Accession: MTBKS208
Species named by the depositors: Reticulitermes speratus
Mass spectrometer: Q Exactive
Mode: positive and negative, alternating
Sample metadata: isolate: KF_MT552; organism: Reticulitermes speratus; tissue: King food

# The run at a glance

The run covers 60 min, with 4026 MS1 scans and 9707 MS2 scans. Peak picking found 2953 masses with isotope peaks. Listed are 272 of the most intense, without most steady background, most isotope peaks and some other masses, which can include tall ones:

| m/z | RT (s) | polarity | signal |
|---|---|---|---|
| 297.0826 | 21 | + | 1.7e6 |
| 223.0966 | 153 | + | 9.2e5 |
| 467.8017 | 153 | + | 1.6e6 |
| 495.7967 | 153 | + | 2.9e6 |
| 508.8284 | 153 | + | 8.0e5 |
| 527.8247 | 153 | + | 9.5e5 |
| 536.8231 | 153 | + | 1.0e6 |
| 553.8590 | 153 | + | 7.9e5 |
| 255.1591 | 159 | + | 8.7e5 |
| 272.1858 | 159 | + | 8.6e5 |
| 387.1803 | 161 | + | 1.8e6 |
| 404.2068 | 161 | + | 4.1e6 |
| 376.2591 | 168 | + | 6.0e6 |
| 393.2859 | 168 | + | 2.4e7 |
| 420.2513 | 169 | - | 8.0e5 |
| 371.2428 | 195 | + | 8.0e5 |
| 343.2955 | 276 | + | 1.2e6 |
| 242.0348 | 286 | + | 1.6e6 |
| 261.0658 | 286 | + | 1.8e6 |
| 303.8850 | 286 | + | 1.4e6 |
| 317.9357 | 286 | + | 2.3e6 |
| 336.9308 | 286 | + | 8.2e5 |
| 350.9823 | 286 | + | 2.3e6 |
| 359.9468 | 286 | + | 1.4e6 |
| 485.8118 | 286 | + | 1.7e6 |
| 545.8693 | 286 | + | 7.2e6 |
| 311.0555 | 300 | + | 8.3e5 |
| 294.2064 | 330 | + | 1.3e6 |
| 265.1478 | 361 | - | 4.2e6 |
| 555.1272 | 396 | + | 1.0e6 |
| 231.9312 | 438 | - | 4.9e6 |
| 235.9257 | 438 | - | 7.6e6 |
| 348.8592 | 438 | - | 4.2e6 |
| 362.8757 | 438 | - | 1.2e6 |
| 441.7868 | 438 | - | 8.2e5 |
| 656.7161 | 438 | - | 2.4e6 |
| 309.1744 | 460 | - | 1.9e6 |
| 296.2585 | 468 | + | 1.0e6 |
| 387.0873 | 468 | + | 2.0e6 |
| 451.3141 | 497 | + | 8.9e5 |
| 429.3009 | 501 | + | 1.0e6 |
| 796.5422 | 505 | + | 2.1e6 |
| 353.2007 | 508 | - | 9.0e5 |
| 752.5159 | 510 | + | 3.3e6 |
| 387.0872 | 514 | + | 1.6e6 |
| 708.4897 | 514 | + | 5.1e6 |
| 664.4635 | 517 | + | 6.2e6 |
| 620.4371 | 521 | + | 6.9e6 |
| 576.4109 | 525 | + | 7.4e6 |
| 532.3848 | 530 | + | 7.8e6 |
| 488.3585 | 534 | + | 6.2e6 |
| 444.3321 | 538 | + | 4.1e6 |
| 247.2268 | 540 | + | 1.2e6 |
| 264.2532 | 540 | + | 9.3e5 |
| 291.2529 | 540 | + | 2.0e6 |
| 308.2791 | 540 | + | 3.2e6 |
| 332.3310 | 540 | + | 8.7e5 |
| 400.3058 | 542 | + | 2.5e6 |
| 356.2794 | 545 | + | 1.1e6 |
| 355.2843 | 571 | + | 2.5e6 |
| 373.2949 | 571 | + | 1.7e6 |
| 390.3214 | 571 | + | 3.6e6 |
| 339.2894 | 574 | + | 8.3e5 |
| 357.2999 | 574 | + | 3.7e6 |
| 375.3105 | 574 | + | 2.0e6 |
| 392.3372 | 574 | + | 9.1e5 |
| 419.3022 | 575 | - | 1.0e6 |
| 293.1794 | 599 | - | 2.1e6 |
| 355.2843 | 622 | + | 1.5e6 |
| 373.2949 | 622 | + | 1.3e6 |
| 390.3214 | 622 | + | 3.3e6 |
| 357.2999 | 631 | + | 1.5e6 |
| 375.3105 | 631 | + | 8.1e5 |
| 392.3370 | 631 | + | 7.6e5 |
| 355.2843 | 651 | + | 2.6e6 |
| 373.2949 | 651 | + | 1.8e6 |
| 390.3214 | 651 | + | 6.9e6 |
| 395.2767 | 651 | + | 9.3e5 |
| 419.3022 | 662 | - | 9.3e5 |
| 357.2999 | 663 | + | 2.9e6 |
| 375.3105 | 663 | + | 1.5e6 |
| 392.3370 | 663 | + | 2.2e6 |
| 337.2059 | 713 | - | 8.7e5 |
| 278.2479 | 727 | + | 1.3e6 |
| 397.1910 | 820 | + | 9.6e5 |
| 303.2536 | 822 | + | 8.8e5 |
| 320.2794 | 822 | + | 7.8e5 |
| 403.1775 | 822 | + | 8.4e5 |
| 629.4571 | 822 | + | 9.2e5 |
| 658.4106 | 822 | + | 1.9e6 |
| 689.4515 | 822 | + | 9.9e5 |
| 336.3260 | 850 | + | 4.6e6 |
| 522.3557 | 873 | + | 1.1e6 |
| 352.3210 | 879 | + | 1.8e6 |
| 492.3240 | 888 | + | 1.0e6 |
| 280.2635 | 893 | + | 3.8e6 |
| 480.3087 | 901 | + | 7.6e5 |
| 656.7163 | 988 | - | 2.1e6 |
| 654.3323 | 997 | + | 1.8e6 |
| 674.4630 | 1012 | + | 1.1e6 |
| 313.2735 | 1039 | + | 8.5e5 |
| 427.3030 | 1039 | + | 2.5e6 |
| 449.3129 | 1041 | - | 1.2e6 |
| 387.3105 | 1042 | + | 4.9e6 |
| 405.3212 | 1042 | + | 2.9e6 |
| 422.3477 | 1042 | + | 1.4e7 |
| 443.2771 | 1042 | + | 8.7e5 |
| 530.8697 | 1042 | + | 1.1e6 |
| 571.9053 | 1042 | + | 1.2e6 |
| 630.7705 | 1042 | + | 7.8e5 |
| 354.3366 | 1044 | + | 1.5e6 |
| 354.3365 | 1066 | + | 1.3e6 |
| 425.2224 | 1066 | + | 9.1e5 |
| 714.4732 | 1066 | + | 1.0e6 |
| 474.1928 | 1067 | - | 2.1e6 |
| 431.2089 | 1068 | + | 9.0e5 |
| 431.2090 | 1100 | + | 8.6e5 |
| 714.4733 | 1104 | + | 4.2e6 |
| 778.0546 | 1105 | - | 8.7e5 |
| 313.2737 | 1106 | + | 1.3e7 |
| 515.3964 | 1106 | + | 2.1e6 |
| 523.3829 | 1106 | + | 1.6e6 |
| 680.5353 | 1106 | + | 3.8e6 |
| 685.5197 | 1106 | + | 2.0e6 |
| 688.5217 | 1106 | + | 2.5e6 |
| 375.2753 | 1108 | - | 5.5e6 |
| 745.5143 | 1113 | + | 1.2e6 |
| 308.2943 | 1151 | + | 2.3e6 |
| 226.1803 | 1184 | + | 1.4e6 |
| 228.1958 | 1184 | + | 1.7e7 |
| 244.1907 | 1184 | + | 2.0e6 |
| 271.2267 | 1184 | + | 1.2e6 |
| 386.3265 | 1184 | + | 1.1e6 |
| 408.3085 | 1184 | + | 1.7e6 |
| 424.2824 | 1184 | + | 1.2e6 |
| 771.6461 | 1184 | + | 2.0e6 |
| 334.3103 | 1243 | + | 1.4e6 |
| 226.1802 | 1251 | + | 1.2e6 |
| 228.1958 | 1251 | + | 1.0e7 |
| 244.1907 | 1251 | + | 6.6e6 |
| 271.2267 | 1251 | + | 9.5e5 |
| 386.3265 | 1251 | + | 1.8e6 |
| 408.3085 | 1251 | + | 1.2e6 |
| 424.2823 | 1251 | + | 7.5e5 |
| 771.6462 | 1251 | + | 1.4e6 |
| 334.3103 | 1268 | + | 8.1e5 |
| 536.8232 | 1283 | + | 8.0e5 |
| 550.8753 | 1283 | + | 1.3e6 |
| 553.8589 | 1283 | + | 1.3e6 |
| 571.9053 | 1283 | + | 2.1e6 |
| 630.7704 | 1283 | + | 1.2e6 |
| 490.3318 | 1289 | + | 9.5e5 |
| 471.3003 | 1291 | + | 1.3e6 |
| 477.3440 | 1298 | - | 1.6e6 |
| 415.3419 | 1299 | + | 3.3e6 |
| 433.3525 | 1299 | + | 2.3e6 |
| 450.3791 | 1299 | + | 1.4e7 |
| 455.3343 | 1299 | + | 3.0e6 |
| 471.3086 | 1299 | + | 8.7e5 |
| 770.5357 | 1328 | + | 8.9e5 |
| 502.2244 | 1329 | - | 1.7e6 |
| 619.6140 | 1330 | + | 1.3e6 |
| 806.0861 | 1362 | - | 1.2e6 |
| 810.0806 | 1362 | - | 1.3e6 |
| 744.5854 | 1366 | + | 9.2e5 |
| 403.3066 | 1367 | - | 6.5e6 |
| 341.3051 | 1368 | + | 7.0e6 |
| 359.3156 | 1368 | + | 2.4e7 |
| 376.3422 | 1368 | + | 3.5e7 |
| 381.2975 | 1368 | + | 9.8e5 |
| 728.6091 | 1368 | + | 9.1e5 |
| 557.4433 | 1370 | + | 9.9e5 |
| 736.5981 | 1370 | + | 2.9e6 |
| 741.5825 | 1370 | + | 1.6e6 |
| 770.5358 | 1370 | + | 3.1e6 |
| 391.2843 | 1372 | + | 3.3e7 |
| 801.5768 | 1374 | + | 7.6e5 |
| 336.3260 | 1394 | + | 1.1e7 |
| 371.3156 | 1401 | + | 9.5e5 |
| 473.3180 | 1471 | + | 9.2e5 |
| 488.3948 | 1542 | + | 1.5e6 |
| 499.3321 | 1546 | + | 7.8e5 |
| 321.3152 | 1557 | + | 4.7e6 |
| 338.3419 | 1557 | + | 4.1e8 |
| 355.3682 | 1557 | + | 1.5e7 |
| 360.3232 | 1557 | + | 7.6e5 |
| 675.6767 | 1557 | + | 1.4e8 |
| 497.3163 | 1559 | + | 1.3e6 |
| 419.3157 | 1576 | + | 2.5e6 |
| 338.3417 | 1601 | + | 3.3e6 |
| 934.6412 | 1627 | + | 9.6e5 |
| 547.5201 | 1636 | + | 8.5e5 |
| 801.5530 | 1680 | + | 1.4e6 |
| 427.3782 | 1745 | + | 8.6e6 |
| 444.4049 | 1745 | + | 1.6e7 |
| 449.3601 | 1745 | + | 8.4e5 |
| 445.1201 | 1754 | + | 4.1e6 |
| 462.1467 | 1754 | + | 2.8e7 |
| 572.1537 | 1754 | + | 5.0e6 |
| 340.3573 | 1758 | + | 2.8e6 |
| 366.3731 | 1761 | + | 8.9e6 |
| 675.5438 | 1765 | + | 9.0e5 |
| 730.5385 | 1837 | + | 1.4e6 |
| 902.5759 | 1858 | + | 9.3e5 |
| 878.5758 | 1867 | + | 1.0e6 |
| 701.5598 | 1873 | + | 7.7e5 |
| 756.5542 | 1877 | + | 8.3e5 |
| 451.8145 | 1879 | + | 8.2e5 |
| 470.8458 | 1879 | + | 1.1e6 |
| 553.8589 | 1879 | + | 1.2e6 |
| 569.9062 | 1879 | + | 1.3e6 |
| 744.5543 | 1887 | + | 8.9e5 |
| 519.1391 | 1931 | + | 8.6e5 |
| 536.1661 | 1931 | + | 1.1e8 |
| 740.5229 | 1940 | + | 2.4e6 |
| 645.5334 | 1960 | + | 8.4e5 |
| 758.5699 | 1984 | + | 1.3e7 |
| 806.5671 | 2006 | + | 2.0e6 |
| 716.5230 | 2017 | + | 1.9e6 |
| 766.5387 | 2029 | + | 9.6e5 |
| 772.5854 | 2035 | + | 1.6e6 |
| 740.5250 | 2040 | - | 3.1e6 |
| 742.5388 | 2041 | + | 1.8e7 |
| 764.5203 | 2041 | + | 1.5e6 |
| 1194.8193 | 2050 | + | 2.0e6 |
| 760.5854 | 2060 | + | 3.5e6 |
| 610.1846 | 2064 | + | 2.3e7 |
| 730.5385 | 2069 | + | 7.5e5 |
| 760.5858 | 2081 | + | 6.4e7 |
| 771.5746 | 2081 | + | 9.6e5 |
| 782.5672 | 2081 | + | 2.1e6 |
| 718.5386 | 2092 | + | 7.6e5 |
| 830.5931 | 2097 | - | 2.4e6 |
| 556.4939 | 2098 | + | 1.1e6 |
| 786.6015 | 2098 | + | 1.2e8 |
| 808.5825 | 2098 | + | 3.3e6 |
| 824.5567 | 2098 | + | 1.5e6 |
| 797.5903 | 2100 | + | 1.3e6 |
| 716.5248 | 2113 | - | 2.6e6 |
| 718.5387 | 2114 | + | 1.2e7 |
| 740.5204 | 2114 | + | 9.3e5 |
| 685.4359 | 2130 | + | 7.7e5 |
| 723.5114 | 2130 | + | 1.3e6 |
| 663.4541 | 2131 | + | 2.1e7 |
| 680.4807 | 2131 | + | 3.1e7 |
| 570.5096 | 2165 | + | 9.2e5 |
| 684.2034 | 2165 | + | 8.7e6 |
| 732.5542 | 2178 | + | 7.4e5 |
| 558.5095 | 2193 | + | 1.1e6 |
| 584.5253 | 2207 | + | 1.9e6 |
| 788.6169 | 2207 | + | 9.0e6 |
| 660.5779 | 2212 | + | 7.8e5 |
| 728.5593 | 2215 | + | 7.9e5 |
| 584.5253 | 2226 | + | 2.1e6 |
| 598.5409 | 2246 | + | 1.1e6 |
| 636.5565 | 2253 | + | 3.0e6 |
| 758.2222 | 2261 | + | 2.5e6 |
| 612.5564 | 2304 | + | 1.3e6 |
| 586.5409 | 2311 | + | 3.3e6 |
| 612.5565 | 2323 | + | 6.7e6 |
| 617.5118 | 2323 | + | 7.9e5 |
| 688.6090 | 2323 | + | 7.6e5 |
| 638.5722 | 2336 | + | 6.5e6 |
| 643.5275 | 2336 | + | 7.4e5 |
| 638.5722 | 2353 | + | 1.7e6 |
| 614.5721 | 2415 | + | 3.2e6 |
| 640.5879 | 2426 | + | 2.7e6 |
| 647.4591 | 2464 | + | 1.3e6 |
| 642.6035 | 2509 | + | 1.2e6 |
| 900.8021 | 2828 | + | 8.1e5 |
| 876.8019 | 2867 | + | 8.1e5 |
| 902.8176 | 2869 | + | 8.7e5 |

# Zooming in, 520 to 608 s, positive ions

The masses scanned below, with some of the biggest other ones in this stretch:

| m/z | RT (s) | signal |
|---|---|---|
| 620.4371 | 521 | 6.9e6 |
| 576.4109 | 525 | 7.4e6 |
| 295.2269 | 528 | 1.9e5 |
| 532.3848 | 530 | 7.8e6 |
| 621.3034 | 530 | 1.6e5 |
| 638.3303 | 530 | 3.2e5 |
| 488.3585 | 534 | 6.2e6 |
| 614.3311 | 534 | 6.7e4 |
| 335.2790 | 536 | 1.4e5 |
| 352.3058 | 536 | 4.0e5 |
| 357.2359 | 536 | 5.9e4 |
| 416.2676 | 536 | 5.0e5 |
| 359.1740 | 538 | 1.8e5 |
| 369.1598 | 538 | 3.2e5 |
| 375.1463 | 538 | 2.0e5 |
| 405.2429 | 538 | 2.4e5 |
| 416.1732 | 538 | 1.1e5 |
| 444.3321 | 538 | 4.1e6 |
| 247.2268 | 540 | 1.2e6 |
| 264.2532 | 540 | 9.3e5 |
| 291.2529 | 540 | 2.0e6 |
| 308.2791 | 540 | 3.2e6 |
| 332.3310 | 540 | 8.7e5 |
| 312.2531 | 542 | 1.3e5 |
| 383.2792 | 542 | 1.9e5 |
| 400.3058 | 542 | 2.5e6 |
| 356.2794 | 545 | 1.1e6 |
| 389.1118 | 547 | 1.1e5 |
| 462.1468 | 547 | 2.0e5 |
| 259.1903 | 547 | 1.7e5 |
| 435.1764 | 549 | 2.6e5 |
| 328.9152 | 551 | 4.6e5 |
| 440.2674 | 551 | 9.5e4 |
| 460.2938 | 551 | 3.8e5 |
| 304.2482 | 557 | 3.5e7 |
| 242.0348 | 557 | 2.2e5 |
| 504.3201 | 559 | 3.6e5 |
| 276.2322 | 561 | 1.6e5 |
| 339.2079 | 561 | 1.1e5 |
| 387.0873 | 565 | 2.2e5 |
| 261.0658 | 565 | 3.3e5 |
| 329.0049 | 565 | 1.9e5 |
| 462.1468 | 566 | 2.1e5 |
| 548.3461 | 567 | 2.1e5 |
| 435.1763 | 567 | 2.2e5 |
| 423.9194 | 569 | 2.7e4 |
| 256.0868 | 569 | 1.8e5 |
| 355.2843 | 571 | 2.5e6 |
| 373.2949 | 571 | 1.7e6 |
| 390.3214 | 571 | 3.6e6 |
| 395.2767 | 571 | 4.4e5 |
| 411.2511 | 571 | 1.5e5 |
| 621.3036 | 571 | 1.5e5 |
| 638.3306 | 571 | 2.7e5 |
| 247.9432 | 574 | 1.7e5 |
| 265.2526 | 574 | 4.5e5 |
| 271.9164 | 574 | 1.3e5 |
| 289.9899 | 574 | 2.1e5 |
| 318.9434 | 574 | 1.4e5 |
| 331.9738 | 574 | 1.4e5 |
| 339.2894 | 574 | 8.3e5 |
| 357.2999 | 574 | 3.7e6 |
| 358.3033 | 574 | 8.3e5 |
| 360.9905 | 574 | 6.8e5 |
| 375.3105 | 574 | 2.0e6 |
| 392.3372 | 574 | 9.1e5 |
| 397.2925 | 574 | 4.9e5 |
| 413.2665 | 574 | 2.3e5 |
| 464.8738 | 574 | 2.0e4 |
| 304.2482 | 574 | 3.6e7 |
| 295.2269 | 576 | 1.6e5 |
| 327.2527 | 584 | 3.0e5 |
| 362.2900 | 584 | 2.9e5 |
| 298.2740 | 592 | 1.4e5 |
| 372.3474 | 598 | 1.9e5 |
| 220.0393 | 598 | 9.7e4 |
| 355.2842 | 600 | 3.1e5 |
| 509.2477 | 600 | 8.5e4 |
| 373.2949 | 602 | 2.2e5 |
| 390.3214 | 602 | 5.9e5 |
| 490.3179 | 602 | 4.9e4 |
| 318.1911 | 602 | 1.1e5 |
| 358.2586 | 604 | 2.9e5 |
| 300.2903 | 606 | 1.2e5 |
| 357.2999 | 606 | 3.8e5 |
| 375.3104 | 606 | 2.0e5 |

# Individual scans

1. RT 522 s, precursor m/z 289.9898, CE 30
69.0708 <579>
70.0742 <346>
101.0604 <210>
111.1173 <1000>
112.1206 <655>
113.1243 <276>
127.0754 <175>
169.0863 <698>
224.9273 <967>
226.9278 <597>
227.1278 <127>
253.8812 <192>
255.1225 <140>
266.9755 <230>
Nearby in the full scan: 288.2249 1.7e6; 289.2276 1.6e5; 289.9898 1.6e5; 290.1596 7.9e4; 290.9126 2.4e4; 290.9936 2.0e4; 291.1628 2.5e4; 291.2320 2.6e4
No confident formula. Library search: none. The spectrum may be mixed.

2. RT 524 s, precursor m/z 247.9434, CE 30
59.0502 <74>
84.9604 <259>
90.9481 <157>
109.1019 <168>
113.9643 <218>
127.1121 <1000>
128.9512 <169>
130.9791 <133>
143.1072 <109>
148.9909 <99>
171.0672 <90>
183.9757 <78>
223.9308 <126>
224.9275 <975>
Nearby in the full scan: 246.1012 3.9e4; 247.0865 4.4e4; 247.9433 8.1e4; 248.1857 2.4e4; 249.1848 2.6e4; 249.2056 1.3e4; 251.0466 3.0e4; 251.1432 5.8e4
Likely iron adduct ion: FeC6H8O5S+.

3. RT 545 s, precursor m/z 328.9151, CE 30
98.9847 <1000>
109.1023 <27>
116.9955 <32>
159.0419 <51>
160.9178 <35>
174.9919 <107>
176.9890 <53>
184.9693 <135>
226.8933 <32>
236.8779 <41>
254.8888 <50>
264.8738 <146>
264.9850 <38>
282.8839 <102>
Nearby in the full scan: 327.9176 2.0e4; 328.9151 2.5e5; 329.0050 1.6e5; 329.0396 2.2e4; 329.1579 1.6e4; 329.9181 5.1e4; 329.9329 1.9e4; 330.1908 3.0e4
Likely inorganic or metal-containing ion.

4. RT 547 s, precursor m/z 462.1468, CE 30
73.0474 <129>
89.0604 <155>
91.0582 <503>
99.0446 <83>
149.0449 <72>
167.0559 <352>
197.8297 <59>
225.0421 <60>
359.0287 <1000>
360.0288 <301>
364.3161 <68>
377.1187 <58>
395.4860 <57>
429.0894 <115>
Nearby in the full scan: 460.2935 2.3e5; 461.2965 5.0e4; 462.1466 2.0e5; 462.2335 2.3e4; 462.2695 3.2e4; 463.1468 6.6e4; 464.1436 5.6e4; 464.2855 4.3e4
Likely siloxane background ion.

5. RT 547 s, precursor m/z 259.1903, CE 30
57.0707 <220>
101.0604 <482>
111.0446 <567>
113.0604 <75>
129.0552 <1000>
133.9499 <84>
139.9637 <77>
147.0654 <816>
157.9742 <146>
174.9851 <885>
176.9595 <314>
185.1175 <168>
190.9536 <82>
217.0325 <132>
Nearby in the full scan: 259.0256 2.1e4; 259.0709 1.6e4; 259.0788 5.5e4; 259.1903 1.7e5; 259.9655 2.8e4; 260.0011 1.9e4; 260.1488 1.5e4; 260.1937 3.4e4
Ion C14H27O4+, likely [M+H]+ of C14H26O4; structure open. Likely class: Fatty Acyls.
Peaks: 185.1175: C10H17O3+ | 147.0654: C6H11O4+ | 129.0552: C6H9O3+ | 113.0604: C6H9O2+ | 111.0446: C6H7O2+ | 101.0604: C5H9O2+ | 57.0707: C4H9+

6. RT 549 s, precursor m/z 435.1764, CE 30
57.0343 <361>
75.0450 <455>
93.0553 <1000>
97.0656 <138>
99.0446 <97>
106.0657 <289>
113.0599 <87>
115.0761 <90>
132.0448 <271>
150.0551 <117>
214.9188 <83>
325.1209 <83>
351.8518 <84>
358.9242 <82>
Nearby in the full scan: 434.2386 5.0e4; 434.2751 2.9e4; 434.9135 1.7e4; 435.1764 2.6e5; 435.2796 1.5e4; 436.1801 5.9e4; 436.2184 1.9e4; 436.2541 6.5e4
Ion formula probably C21H27N2O8+.
Peaks: 150.0551: C8H8NO2+ | 132.0448: C8H6NO+ | 115.0761: C6H11O2+ | 113.0599: C6H9O2+ | 106.0657: C7H8N+ | 99.0446: C5H7O2+ | 97.0656: C6H9O+ | 93.0553: C3H9O3+ | 75.0450: C3H7O2+ | 57.0343: C3H5O+
Candidates for C21H26N2O8 [M+H]+, with the chance of each: O=C(Nc1ccc(Cc2ccc(NC(=O)OCC(O)CO)cc2)cc1)OCC(O)CO (in silico), p=0.18 | not listed, p=0.82

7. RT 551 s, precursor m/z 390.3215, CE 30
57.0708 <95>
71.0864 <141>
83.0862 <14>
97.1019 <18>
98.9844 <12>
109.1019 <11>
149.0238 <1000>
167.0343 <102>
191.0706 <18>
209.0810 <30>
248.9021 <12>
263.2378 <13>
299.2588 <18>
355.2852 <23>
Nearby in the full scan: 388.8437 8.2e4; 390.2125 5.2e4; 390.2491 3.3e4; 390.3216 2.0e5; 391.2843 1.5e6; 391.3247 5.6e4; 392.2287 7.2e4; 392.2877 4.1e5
Ion C21H44NO5+, likely [M+NH4]+ of C21H40O5; structure open.

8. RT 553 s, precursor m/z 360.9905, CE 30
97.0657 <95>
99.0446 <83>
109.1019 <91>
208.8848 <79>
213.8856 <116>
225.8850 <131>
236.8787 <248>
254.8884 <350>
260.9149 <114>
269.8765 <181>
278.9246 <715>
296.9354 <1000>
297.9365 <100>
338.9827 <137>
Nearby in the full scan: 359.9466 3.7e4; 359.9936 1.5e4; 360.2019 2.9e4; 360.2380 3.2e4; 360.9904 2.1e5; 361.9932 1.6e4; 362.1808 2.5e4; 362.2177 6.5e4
Likely inorganic or metal-containing ion.

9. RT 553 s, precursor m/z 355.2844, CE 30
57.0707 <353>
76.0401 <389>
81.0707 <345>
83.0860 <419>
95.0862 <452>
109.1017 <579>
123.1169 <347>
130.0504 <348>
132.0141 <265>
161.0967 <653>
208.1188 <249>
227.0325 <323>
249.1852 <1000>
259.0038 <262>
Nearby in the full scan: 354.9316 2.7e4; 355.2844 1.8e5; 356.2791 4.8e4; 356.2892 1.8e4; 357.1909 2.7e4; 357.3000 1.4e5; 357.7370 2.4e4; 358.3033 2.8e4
Elutes with scan 7, and the two masses fit one molecule, C21H40O5, as [M+NH4]+ there and [M+H-H2O]+ here. That would make the ion C21H39O4+.
Peaks: 161.0967: C11H13O+ | 123.1169: C9H15+ | 109.1017: C8H13+ | 95.0862: C7H11+ | 83.0860: C6H11+ | 81.0707: C6H9+ | 57.0707: C4H9+

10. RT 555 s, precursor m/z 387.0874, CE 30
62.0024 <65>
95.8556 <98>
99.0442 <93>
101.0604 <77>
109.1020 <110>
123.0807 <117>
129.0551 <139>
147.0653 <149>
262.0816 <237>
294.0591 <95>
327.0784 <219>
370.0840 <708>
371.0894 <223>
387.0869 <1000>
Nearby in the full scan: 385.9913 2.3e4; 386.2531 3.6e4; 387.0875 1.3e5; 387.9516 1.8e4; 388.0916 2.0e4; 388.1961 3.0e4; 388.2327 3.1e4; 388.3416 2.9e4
No confident formula. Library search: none.

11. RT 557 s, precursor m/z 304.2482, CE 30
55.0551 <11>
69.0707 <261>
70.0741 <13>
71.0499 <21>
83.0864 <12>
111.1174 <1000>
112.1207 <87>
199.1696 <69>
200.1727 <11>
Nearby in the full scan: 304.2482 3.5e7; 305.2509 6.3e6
[M+NH4]+ of C16H30O4, probably 2,2,4-Trimethyl-1,3-pentadienol diisobutyrate, CC(C)C(=O)OCC(C)(C)C(OC(=O)C(C)C)C(C)C. Likely class: Carboxylic acids and derivatives.
Peaks: 199.1696: C12H23O2+ | 111.1174: C8H15+ | 69.0707: C5H9+
Candidates for C16H30O4 [M+NH4]+, with the chance of each: 2,2,4-Trimethyl-1,3-pentadienol diisobutyrate, CC(C)C(=O)OCC(C)(C)C(OC(=O)C(C)C)C(C)C, p=0.87 | (3-butanoyloxy-2,2,4-trimethylpentyl) butanoate, CCCC(=O)OCC(C)(C)C(OC(=O)CCC)C(C)C, p=0.04 | not listed, p=0.09

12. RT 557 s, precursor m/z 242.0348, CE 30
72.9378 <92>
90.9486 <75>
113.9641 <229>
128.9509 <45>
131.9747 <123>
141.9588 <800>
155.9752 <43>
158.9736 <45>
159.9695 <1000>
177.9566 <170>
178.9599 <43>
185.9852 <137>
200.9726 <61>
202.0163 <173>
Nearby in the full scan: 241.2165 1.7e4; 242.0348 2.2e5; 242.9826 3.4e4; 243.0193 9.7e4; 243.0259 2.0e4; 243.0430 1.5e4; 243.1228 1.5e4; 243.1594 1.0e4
Likely inorganic or metal-containing ion.

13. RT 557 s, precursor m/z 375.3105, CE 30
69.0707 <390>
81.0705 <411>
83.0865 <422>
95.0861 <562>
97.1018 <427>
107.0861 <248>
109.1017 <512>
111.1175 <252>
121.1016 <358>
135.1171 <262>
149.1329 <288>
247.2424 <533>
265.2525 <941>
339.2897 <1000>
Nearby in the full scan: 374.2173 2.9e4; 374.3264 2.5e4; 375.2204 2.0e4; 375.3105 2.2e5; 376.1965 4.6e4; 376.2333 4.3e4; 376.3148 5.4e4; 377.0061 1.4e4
Probably MG 18:0;O, C21H42O5, as [M+H]+.
Peaks: 339.2897: C21H39O3+ | 265.2525: C18H33O+ | 247.2424: C18H31+ | 149.1329: C11H17+ | 135.1171: C10H15+ | 121.1016: C9H13+ | 111.1175: C8H15+ | 109.1017: C8H13+ | 107.0861: C8H11+ | 97.1018: C7H13+ | 95.0861: C7H11+ | 83.0865: C6H11+ | 81.0705: C6H9+ | 69.0707: C5H9+

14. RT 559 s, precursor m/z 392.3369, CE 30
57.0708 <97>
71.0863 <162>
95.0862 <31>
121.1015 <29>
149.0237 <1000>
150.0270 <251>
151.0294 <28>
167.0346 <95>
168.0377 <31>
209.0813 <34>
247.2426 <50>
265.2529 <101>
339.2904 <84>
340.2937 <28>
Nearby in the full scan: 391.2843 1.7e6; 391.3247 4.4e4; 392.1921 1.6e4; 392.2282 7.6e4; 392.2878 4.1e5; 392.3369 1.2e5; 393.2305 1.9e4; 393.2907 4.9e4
Comes out with scan 13, and together they fit one molecule, C21H42O5, as [M+H]+ there and [M+NH4]+ here. So this ion is probably C21H46NO5+.

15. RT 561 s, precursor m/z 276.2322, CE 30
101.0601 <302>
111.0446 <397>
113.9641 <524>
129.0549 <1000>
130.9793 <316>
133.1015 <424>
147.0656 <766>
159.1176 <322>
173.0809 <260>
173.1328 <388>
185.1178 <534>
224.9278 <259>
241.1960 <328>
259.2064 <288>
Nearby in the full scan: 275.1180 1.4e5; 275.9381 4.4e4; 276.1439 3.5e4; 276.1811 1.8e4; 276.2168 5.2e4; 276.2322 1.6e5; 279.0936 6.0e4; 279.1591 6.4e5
Ion formula probably C18H30NO+. This spectrum alone may not be enough to confirm it. Some main peaks are unassigned, so the spectrum may be mixed.

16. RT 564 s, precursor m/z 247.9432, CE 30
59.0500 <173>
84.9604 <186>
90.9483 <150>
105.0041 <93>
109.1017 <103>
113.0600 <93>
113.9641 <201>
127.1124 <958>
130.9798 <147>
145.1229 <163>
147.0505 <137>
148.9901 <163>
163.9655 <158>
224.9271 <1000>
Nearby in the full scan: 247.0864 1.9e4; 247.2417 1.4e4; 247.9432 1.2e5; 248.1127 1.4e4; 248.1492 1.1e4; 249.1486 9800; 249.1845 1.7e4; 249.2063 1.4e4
Likely iron adduct ion: FeC6H8O5S+.

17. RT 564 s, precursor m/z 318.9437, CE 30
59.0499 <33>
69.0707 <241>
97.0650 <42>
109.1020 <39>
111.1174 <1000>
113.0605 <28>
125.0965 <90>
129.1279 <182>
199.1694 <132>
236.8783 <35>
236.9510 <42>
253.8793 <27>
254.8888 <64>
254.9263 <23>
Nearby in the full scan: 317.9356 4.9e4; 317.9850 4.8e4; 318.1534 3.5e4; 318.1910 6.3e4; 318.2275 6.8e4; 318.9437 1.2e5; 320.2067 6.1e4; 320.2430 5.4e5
No confident formula. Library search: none. The spectrum may be mixed.

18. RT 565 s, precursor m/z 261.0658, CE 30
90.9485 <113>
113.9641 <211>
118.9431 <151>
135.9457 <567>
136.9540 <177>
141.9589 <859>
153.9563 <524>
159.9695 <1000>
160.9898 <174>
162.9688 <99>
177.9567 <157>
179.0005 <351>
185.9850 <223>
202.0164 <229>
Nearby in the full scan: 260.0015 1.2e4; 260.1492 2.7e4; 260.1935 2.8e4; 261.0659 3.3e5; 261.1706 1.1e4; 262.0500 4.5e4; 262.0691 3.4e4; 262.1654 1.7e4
Likely iron adduct ion: FeC9H19NO4+.

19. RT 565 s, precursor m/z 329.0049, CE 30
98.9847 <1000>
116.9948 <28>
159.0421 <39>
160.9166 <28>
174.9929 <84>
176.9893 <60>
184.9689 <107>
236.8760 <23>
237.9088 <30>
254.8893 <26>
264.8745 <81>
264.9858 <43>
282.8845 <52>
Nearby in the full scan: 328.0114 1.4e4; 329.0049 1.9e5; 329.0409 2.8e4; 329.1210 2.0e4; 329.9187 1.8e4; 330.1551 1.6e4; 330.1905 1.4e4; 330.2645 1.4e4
Likely inorganic or metal-containing ion. This scan alone may not settle the call.

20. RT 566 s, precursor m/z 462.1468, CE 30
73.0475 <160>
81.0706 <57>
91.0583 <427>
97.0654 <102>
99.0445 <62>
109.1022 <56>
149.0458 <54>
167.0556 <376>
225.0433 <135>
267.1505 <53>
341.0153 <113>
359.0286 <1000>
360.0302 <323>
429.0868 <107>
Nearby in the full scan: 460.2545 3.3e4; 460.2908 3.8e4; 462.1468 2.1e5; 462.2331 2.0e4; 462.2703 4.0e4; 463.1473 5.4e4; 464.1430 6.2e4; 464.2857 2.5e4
Likely siloxane background ion.

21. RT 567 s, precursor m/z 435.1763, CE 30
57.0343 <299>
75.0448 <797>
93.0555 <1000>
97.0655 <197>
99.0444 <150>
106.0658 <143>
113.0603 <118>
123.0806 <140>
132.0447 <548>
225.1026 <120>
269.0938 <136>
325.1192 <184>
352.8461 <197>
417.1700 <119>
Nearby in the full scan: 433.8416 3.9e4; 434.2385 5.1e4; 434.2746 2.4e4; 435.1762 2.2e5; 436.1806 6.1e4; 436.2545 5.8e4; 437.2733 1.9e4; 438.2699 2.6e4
Ion formula probably C21H27N2O8+.
Peaks: 325.1192: C18H17N2O4+ | 269.0938: C15H13N2O3+ | 225.1026: C14H13N2O+ | 132.0447: C8H6NO+ | 123.0806: C8H11O+ | 113.0603: C6H9O2+ | 106.0658: C7H8N+ | 99.0444: C5H7O2+ | 97.0655: C6H9O+ | 93.0555: C3H9O3+ | 75.0448: C3H7O2+ | 57.0343: C3H5O+
Candidates for C21H26N2O8 [M+H]+, with the chance of each: O=C(Nc1ccc(Cc2ccc(NC(=O)OCC(O)CO)cc2)cc1)OCC(O)CO (in silico), p=0.18 | not listed, p=0.82

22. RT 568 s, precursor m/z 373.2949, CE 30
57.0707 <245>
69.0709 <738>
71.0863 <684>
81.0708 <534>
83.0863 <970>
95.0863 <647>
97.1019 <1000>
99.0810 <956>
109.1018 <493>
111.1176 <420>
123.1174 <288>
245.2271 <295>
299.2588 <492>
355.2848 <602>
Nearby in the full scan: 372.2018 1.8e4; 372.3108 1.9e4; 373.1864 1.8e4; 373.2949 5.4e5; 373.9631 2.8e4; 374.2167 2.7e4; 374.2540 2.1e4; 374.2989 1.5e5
This mass peaks at the same time as that of scan 7, and the two masses fit one molecule, C21H40O5, as [M+NH4]+ there and [M+H]+ here. Probably MG 18:1;O, C21H40O5, as [M+H]+.
Peaks: 355.2848: C21H39O4+ | 299.2588: C18H35O3+ | 245.2271: C18H29+ | 123.1174: C9H15+ | 111.1176: C8H15+ | 109.1018: C8H13+ | 99.0810: C6H11O+ | 97.1019: C7H13+ | 95.0863: C7H11+ | 83.0863: C6H11+ | 81.0708: C6H9+ | 71.0863: C5H11+ | 69.0709: C5H9+ | 57.0707: C4H9+

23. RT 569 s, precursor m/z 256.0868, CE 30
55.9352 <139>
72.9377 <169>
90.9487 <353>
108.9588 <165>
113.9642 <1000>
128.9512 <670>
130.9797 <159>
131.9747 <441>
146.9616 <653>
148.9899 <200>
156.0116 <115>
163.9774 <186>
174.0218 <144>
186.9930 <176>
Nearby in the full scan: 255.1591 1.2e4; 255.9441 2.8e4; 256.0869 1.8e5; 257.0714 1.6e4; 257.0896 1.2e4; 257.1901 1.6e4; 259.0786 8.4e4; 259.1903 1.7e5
Likely iron adduct ion: FeC10H20N2O2+.

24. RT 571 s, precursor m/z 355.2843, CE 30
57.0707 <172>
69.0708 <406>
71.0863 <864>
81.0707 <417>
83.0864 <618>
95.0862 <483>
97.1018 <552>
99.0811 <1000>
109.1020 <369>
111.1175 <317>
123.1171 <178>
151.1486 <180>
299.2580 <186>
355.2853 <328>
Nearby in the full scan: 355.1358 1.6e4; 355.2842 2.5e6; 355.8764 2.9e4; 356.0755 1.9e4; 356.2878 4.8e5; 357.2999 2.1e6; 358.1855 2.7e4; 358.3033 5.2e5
Elutes with scan 22, and the two masses fit one molecule, C21H40O5, as [M+H]+ there and [M+H-H2O]+ here. The ion is then C21H39O4+.
Peaks: 355.2853: C21H39O4+ precursor | 299.2580: C18H35O3+ | 151.1486: C11H19+ | 123.1171: C9H15+ | 111.1175: C8H15+ | 109.1020: C8H13+ | 99.0811: C6H11O+ | 97.1018: C7H13+ | 95.0862: C7H11+ | 83.0864: C6H11+ | 81.0707: C6H9+ | 71.0863: C5H11+ | 69.0708: C5H9+ | 57.0707: C4H9+

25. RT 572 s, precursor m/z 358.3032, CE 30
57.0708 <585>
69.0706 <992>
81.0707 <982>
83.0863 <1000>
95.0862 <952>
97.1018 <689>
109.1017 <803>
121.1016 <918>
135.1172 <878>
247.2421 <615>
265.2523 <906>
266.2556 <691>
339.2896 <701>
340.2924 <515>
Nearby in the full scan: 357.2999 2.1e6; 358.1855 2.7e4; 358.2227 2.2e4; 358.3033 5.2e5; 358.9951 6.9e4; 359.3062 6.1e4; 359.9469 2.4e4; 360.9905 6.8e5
Probably MG 18:1, C21H40O4, as [M+H]+. What was isolated is the M+1 isotope of that ion.

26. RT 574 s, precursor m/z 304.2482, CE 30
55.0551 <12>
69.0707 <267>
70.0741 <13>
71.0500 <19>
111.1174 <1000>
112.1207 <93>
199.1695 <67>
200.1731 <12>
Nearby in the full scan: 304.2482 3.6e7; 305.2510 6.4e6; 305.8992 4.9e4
[M+NH4]+ of C16H30O4, probably 2,2,4-Trimethyl-1,3-pentadienol diisobutyrate, CC(C)C(=O)OCC(C)(C)C(OC(=O)C(C)C)C(C)C. Likely class: Carboxylic acids and derivatives.
Peaks: 199.1695: C12H23O2+ | 111.1174: C8H15+ | 69.0707: C5H9+
Candidates for C16H30O4 [M+NH4]+, with the chance of each: 2,2,4-Trimethyl-1,3-pentadienol diisobutyrate, CC(C)C(=O)OCC(C)(C)C(OC(=O)C(C)C)C(C)C, p=0.87 | (3-butanoyloxy-2,2,4-trimethylpentyl) butanoate, CCCC(=O)OCC(C)(C)C(OC(=O)CCC)C(C)C, p=0.04 | not listed, p=0.09

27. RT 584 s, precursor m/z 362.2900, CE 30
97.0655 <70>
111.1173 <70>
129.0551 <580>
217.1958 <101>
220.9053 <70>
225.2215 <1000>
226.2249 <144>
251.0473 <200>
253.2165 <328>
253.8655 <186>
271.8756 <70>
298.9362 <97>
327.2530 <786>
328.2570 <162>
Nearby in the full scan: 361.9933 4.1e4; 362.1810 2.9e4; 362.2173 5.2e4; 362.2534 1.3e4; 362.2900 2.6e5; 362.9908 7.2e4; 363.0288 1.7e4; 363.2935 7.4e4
Ion formula probably C19H40NO5+.
Peaks: 327.2530: C19H35O4+ | 253.2165: C16H29O2+ | 225.2215: C15H29O+ | 217.1958: C16H25+ | 129.0551: C6H9O3+ | 111.1173: C8H15+ | 97.0655: C6H9O+

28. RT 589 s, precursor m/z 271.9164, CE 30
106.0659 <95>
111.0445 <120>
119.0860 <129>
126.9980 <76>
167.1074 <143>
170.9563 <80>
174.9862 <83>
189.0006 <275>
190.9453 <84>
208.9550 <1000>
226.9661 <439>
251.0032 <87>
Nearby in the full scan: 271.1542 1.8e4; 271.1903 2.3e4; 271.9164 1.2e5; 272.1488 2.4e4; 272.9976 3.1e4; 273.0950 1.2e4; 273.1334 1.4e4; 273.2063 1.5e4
No confident formula. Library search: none.

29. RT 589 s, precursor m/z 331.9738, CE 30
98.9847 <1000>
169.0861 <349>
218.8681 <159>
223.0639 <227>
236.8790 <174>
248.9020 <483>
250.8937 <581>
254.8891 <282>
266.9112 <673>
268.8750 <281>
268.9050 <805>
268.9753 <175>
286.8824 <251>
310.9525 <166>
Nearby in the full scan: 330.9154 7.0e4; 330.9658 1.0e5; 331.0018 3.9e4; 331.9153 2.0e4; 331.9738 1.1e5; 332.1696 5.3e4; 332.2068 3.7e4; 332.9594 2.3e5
Likely inorganic or metal-containing ion. The spectrum may be mixed.

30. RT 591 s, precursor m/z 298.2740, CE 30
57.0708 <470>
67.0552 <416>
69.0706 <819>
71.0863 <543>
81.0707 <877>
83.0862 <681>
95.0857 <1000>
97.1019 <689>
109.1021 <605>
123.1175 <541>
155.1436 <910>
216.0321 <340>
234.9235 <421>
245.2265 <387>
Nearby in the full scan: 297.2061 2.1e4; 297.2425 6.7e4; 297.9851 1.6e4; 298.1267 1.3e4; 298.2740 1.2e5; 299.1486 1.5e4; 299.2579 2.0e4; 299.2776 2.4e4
Ion formula C18H36NO2+; adduct and structure open.
Peaks: 245.2265: C18H29+ | 155.1436: C10H19O+ | 123.1175: C9H15+ | 109.1021: C8H13+ | 97.1019: C7H13+ | 95.0857: C7H11+ | 83.0862: C6H11+ | 81.0707: C6H9+ | 71.0863: C5H11+ | 69.0706: C5H9+ | 67.0552: C5H7+ | 57.0708: C4H9+

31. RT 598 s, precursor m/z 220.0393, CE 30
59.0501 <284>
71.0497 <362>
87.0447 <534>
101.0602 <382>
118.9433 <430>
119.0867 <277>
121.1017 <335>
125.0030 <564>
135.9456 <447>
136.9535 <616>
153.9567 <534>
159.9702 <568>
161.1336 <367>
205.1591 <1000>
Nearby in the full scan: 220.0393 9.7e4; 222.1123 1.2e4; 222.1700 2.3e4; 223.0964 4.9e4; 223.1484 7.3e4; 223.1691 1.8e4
No confident formula. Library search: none.

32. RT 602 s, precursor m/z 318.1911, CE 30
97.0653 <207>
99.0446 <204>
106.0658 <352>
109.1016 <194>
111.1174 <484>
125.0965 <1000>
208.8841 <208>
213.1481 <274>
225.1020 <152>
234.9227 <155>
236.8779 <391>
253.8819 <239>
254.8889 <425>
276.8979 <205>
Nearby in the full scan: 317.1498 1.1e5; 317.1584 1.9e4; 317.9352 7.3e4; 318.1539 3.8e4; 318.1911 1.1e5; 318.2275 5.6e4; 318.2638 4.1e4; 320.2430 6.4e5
Ion formula probably C15H28NO6+. This spectrum alone may not be enough to confirm it. The spectrum may be mixed.
Peaks: 125.0965: C8H13O+ | 111.1174: C8H15+ | 109.1016: C8H13+ | 99.0446: C5H7O2+ | 97.0653: C6H9O+

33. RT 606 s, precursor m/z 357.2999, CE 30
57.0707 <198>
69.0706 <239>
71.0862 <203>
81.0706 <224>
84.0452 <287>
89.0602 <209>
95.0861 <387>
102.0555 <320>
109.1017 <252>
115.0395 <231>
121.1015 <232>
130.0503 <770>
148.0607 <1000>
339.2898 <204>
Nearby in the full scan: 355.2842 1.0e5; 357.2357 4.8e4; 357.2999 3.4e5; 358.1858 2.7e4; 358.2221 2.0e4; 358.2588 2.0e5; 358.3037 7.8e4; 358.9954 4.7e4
Ion formula C21H41O4+; adduct and structure open. Likely class: Glycerolipids.
Peaks: 339.2898: C21H39O3+ | 121.1015: C9H13+ | 115.0395: C5H7O3+ | 109.1017: C8H13+ | 95.0861: C7H11+ | 81.0706: C6H9+ | 71.0862: C5H11+ | 69.0706: C5H9+ | 57.0707: C4H9+

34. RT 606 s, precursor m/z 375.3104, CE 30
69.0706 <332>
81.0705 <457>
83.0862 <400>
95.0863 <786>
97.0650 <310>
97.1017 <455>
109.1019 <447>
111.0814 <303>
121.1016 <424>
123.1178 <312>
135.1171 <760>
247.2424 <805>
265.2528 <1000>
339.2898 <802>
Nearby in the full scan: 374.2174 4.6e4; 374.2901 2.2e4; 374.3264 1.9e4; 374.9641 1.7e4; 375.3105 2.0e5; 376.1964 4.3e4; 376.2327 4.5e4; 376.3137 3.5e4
Probably MG 18:0;O, C21H42O5, as [M+H]+.
Peaks: 339.2898: C21H39O3+ | 265.2528: C18H33O+ | 247.2424: C18H31+ | 135.1171: C10H15+ | 123.1178: C9H15+ | 121.1016: C9H13+ | 111.0814: C7H11O+ | 109.1019: C8H13+ | 97.1017: C7H13+ | 97.0650: C6H9O+ | 95.0863: C7H11+ | 83.0862: C6H11+ | 81.0705: C6H9+ | 69.0706: C5H9+

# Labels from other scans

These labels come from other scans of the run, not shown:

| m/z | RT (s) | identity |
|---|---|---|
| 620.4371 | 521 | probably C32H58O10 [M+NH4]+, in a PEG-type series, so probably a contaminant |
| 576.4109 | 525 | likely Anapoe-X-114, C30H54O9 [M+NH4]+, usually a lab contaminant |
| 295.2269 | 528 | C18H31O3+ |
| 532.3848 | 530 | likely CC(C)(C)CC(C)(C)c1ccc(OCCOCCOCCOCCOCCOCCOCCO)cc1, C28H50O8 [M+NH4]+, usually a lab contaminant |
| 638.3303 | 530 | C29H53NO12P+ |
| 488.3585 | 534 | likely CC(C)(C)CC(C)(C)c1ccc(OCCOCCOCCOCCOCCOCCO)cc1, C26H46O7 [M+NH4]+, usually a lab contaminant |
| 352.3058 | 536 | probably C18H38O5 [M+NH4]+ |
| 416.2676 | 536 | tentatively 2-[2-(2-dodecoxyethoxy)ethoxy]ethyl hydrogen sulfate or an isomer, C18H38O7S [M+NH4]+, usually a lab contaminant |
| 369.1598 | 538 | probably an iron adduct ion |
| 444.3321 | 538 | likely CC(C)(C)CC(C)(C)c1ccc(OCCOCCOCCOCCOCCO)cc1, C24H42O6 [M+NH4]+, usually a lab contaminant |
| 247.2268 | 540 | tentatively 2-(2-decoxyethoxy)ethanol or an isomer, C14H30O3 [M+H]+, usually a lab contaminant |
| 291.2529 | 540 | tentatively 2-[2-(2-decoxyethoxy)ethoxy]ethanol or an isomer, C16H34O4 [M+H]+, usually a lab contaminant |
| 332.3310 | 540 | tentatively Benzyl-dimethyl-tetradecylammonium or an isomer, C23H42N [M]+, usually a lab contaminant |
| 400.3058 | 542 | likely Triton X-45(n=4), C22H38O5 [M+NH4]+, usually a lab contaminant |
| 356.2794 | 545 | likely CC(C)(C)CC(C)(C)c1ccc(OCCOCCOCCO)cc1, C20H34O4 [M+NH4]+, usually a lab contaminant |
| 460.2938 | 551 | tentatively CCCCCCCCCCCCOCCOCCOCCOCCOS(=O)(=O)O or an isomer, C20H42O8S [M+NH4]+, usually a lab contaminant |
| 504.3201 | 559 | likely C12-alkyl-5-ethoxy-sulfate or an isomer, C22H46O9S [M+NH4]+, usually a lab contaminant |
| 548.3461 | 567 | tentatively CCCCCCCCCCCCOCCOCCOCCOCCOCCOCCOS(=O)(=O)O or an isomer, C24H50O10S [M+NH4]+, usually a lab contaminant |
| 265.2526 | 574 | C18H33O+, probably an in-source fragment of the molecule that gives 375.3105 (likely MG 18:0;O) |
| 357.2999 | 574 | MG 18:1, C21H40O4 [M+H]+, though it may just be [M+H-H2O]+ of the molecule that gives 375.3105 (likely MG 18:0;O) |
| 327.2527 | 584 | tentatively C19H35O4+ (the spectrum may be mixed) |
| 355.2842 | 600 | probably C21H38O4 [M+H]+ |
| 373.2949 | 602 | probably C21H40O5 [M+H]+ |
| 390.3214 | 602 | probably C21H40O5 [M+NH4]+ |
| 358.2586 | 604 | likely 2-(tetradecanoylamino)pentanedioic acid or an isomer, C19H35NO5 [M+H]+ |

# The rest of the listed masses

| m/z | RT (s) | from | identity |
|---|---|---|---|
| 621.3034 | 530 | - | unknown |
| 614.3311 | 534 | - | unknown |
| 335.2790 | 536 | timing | probably [M+H]+ of the molecule that gives 352.3058 (C18H38O5) |
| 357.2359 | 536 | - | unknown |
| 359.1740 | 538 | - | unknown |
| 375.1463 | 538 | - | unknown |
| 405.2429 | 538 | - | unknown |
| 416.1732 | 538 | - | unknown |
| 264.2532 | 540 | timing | probably [M+NH4]+ of the molecule that gives 247.2268 (tentatively 2-(2-decoxyethoxy)ethanol or an isomer), usually a lab contaminant |
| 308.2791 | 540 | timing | probably [M+NH4]+ of the molecule that gives 291.2529 (tentatively 2-[2-(2-decoxyethoxy)ethoxy]ethanol or an isomer), usually a lab contaminant |
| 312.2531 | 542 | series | probably a PEG-type polymer or detergent, one of a series 44.026 Da apart in neutral mass |
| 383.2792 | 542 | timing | probably [M+H]+ of the molecule that gives 400.3058 (likely Triton X-45(n=4)), usually a lab contaminant |
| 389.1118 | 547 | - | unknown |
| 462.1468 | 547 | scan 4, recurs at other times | probably a siloxane background ion (perhaps background, or a peak's tail) |
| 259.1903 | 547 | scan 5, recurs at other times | probably C14H26O4 [M+H]+ (perhaps background, or a peak's tail) |
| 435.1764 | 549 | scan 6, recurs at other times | tentatively C21H27N2O8+ (perhaps background, or a peak's tail) |
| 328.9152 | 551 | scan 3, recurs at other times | probably an inorganic or metal-containing ion (perhaps background, or a peak's tail) |
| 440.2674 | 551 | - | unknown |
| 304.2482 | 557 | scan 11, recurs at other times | likely 2,2,4-Trimethyl-1,3-pentadienol diisobutyrate, C16H30O4 [M+NH4]+, usually a lab contaminant (perhaps background, or a peak's tail) |
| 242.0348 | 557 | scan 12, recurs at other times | probably an inorganic or metal-containing ion (perhaps background, or a peak's tail) |
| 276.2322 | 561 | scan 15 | tentatively C18H30NO+ (the spectrum may be mixed) |
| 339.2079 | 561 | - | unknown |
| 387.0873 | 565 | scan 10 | unknown |
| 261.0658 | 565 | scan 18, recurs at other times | probably an iron adduct ion (perhaps background, or a peak's tail) |
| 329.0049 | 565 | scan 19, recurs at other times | probably an inorganic or metal-containing ion (perhaps background, or a peak's tail) |
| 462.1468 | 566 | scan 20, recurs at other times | probably a siloxane background ion (perhaps background, or a peak's tail) |
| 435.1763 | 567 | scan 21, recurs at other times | tentatively C21H27N2O8+ (perhaps background, or a peak's tail) |
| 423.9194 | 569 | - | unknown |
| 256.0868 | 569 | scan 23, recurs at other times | probably an iron adduct ion (perhaps background, or a peak's tail) |
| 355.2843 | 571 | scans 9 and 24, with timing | probably [M+H-H2O]+ of the molecule that gives 373.2949 (likely MG 18:1;O) |
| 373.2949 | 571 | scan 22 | likely MG 18:1;O, C21H40O5 [M+H]+ |
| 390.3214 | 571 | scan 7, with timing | probably [M+NH4]+ of the molecule that gives 373.2949 (likely MG 18:1;O) |
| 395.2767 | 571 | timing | probably [M+Na]+ of the molecule that gives 373.2949 (likely MG 18:1;O) |
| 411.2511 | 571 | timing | probably [M+K]+ of the molecule that gives 373.2949 (likely MG 18:1;O) |
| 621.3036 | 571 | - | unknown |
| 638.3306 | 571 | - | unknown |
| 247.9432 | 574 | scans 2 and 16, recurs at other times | probably an iron adduct ion (perhaps background, or a peak's tail) |
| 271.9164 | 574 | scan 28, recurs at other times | unknown (perhaps background, or a peak's tail) |
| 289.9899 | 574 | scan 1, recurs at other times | unknown (perhaps background, or a peak's tail) |
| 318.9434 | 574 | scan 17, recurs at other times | unknown (perhaps background, or a peak's tail) |
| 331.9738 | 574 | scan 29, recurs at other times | probably an inorganic or metal-containing ion (perhaps background, or a peak's tail) |
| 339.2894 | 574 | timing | probably [M+H-2H2O]+ of the molecule that gives 375.3105 (likely MG 18:0;O) |
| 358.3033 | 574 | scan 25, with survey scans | probably an isotope peak of 357.2999 |
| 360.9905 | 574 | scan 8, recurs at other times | probably an inorganic or metal-containing ion (perhaps background, or a peak's tail) |
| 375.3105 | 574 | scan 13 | likely MG 18:0;O, C21H42O5 [M+H]+ |
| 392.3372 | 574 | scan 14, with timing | probably [M+NH4]+ of the molecule that gives 375.3105 (likely MG 18:0;O) |
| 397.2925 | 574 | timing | probably [M+Na]+ of the molecule that gives 375.3105 (likely MG 18:0;O) |
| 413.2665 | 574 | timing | probably [M+K]+ of the molecule that gives 375.3105 (likely MG 18:0;O) |
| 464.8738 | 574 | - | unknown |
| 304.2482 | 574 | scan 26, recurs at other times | likely 2,2,4-Trimethyl-1,3-pentadienol diisobutyrate, C16H30O4 [M+NH4]+, usually a lab contaminant (perhaps background, or a peak's tail) |
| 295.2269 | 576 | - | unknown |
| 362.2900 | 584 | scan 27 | tentatively C19H40NO5+ |
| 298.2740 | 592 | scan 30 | C18H36NO2+ |
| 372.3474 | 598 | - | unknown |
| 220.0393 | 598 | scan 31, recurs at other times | unknown (perhaps background, or a peak's tail) |
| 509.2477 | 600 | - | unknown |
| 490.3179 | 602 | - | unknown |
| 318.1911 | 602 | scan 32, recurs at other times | tentatively C15H28NO6+ (the spectrum may be mixed) (perhaps background, or a peak's tail) |
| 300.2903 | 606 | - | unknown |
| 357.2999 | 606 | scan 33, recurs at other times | C21H41O4+ (perhaps background, or a peak's tail) |
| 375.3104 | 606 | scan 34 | likely MG 18:0;O, C21H42O5 [M+H]+ |

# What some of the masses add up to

- At 536 s, 2 masses probably come from one molecule, C18H38O5: 352.3058 [M+NH4]+ and 335.2790 [M+H]+.
- At 540 s, 2 masses probably come from one molecule, tentatively 2-[2-(2-decoxyethoxy)ethoxy]ethanol or an isomer (C16H34O4), usually a lab contaminant: 291.2529 [M+H]+ and 308.2791 [M+NH4]+.
- At 540 s, 2 masses probably come from one molecule, tentatively 2-(2-decoxyethoxy)ethanol or an isomer (C14H30O3), usually a lab contaminant: 247.2268 [M+H]+ and 264.2532 [M+NH4]+.
- At 542 s, 2 masses probably come from one molecule, likely Triton X-45(n=4) (C22H38O5), usually a lab contaminant: 400.3058 [M+NH4]+ and 383.2792 [M+H]+.
- At 571 s, 5 masses probably come from one molecule, likely MG 18:1;O (C21H40O5): 373.2949 [M+H]+, 395.2767 [M+Na]+, 390.3214 [M+NH4]+, 411.2511 [M+K]+ and 355.2843 [M+H-H2O]+.
- At 574 s, 6 masses probably come from one molecule, likely MG 18:0;O (C21H42O5): 375.3105 [M+H]+, 397.2925 [M+Na]+, 392.3372 [M+NH4]+, 413.2665 [M+K]+, 339.2894 [M+H-2H2O]+ and 265.2526 fragment.